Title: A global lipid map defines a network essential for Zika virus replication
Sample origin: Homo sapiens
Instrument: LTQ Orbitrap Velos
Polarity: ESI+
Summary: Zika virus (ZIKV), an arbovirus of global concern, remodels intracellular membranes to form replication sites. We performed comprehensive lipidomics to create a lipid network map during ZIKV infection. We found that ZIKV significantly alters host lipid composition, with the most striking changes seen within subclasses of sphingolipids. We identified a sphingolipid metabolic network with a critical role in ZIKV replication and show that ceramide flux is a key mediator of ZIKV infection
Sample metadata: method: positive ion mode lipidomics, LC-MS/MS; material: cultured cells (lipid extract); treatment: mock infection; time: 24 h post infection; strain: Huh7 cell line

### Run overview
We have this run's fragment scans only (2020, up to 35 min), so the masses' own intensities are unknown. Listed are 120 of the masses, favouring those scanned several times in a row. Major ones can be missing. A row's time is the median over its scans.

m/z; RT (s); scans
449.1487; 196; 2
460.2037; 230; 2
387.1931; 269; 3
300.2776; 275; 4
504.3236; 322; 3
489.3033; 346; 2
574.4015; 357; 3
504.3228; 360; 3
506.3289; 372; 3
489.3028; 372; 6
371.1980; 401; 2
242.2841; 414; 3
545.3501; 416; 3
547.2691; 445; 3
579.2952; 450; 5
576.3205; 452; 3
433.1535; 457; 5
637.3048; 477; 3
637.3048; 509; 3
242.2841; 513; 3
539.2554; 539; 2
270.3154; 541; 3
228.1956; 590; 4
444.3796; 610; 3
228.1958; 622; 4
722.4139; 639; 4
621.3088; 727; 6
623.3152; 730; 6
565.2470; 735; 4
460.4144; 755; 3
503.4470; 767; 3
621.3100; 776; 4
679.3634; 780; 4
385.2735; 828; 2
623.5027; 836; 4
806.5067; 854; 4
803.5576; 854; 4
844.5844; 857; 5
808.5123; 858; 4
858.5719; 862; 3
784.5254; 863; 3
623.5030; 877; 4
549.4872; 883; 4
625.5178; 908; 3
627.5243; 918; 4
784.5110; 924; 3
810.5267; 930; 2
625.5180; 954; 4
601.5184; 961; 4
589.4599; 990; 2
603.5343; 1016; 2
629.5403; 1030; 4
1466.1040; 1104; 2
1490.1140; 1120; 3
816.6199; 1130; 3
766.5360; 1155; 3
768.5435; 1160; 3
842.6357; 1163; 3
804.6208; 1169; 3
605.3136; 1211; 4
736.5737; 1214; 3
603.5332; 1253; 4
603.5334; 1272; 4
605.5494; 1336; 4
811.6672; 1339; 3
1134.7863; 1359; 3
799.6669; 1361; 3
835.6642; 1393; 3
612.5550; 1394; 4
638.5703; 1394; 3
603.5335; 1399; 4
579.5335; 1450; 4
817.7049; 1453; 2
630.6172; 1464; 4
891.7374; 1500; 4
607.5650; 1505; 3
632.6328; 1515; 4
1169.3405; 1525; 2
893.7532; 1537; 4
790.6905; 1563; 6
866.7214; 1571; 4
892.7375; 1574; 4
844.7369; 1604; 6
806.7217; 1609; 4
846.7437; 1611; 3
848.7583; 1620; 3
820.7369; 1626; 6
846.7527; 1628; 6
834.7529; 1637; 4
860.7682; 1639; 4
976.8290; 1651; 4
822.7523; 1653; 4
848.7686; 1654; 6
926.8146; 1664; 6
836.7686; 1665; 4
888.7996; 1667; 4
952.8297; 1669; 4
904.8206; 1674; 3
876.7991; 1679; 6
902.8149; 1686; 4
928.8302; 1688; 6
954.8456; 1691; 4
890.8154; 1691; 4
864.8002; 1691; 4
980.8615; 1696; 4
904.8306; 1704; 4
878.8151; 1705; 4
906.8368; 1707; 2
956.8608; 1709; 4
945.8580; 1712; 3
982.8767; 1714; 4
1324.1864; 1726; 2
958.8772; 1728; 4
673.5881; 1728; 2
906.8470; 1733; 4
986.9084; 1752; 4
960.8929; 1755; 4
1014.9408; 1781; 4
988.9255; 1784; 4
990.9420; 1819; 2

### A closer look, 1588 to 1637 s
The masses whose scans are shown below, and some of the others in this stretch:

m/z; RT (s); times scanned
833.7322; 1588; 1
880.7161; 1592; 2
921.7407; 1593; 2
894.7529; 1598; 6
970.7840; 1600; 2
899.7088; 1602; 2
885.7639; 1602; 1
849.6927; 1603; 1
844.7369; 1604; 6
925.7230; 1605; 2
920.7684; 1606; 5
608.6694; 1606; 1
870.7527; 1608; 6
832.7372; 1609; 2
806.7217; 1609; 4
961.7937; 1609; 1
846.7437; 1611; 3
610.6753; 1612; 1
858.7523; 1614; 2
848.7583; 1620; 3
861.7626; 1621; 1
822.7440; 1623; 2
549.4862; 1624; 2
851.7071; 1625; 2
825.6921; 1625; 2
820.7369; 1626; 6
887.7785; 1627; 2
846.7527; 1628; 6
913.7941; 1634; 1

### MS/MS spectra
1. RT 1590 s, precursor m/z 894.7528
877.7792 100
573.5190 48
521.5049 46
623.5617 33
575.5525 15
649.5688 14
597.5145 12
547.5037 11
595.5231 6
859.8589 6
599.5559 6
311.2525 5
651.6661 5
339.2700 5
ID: Tentative composition C57H100NO6+.

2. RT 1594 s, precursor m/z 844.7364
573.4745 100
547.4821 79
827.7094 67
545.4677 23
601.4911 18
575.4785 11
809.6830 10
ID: The ion is C53H98NO6+. Confidence 0.90. Likely class: Glycerolipids. A better scan would help confirm this.
Fragment ions: 573.4745: C36H63NO4+•; 827.7094: C53H95O6+ (loss of NH3)

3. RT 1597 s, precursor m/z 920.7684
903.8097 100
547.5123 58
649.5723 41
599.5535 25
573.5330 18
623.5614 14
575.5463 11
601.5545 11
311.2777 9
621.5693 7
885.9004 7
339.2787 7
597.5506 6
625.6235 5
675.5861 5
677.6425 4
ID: Tentative composition C59H102NO6+.

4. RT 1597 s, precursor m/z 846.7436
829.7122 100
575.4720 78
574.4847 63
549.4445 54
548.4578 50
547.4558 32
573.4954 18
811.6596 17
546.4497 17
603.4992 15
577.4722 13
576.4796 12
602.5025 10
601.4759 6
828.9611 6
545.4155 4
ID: Tentative composition C53H98NO6+. What was isolated is the M+2 isotope of that ion.

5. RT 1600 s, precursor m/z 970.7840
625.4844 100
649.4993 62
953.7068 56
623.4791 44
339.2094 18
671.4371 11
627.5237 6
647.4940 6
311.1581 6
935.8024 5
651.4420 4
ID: The ion is C63H104NO6+.

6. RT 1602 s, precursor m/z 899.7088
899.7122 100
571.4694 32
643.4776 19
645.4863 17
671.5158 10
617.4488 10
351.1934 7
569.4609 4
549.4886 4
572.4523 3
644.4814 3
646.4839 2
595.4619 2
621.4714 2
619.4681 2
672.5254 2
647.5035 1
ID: Tentative composition C57H96NaO6+.
Fragment ions: 351.1934: C21H28NaO3+; 549.4886: C35H65O4+; 571.4694: C35H64NaO4+; 619.4681: C39H64NaO4+; 647.5035: C43H67O4+; 899.7122: C57H96NaO6+ precursor

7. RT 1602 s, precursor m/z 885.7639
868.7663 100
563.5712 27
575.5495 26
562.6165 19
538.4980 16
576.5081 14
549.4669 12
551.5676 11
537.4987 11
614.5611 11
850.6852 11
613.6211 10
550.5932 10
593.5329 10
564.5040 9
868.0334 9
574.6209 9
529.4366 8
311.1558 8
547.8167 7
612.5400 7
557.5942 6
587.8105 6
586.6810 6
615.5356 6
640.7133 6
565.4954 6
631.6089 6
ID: Tentative composition C55H101N2O6+. Another ion of the same compound would help confirm this.

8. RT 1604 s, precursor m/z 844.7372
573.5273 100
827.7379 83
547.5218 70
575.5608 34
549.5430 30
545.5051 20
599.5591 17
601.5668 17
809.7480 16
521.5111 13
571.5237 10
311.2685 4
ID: Tentative composition C53H98NO6+.

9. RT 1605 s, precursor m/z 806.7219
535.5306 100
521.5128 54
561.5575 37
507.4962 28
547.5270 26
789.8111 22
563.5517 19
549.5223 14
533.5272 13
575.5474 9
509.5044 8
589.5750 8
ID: Tentative composition C50H96NO6+. A better scan would help confirm this.

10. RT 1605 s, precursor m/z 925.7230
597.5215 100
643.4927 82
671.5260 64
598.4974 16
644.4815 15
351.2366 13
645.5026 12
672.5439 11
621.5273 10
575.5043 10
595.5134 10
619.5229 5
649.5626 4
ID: Tentative composition C59H98NaO6+.
Fragment ions: 575.5043: C37H67O4+; 598.4974: C39H66O4+•; 644.4815: C43H64O4+•; 671.5260: C42H71O6+; 672.5439: C44H73NaO3+•

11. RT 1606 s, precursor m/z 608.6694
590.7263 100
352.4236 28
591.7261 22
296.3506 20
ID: Tentative composition C41H86NO+. A better scan would help confirm this.

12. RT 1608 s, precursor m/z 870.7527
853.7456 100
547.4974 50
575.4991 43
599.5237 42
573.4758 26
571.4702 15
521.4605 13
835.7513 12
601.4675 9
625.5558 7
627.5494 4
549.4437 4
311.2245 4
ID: Tentative composition C55H100NO6+.

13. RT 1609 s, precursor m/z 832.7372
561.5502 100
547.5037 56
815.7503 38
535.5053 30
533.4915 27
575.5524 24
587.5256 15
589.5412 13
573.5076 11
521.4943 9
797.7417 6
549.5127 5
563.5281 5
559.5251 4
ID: Tentative composition C52H98NO6+.

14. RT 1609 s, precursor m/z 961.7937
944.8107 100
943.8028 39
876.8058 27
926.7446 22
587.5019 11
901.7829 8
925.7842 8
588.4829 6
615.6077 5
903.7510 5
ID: Tentative composition C61H105N2O6+. Another ion of the same compound would help confirm this. Much of the strong signal is not assigned to this ion.

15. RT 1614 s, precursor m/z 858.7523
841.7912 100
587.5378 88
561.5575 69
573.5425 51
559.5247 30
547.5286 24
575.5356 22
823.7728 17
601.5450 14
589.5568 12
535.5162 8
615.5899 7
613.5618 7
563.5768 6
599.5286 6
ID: Tentative composition C54H100NO6+.

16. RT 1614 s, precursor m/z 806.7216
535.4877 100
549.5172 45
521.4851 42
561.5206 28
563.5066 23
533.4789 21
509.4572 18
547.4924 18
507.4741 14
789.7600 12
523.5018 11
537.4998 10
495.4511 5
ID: Tentative composition C50H96NO6+. A better scan would help confirm this. Much of the strong signal is not assigned to this ion.

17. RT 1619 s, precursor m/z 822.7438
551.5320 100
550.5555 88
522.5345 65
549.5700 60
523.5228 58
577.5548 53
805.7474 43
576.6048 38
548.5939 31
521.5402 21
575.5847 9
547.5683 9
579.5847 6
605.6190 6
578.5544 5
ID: Tentative composition C51H98NO6+. What was isolated is the M+2 isotope of that ion.

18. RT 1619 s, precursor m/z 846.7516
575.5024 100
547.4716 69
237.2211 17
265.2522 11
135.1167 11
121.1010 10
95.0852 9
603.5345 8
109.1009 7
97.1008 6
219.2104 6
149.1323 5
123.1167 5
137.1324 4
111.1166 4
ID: Lipid: TG 50:3 (C53H96O6, [M+NH4]+).
Fragment ions: 95.0852: C7H11+; 97.1008: C7H13+; 109.1009: C8H13+; 111.1166: C8H15+; 121.1010: C9H13+; 123.1167: C9H15+; 135.1167: C10H15+; 137.1324: C10H17+; 149.1323: C11H17+; 219.2104: C16H27+; 237.2211: C16H29O+; 265.2522: C18H33O+; 547.4716: C35H63O4+; 575.5024: C37H67O4+; 603.5345: C39H71O4+

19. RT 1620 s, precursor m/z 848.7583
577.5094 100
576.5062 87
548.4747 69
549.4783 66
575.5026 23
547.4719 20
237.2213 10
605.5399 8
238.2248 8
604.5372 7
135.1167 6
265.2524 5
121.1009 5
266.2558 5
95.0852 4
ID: Tentative composition C53H100NO6+. What was isolated is the M+2 isotope of that ion.

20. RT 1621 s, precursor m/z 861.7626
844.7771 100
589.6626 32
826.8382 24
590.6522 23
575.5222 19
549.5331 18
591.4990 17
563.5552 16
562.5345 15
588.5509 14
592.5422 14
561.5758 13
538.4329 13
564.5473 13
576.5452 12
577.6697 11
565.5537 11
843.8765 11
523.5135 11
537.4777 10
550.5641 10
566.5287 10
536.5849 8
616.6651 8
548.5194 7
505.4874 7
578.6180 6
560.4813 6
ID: Tentative composition C53H101N2O6+. Another ion of the same compound would help confirm this.

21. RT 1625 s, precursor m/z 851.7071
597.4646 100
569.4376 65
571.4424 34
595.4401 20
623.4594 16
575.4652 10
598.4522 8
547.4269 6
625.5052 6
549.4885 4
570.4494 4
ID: Comes out with scan 18, and the two masses fit one molecule, C53H96O6, as [M+NH4]+ there and [M+Na]+ here. So this ion is probably C53H96NaO6+.

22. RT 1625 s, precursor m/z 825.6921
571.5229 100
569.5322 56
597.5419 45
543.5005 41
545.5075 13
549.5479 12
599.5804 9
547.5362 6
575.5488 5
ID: The ion is C51H94NaO6+. A better scan would help confirm this.

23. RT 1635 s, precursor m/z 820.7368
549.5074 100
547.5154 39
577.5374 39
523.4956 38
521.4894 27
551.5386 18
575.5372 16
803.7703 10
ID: Tentative composition C51H98NO6+.

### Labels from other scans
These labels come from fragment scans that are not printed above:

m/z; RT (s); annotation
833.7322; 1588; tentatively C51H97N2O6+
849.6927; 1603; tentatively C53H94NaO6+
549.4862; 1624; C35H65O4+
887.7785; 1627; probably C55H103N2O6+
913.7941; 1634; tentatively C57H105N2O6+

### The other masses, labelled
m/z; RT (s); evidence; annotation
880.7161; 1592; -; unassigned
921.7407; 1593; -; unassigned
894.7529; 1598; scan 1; tentatively C57H100NO6+
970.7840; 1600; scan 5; probably C63H104NO6+
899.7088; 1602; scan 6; tentatively C57H96NaO6+
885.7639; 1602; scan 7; tentatively C55H101N2O6+
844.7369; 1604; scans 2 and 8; probably C53H98NO6+
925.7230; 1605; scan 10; tentatively C59H98NaO6+
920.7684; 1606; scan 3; tentatively C59H102NO6+
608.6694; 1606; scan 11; tentatively C41H86NO+
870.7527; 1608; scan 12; tentatively C55H100NO6+
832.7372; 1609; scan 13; tentatively C52H98NO6+
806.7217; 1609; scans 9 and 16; tentatively C50H96NO6+
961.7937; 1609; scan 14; tentatively C61H105N2O6+ (the spectrum may be mixed)
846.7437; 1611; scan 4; perhaps an isotope peak of C53H98NO6+
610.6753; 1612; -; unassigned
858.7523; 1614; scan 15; tentatively C54H100NO6+
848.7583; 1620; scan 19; perhaps an isotope peak of C53H100NO6+
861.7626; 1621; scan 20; tentatively C53H101N2O6+
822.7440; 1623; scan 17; perhaps an isotope peak of C51H98NO6+
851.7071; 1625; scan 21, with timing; probably [M+Na]+ of the molecule that gives 846.7527 (TG 50:3)
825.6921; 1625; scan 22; probably C51H94NaO6+
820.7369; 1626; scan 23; tentatively C51H98NO6+
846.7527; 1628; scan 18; TG 50:3, C53H96O6 [M+NH4]+

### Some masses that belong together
- At 1628 s, 2 masses probably come from one molecule, TG 50:3 (C53H96O6): 846.7527 [M+NH4]+ and 851.7071 [M+Na]+.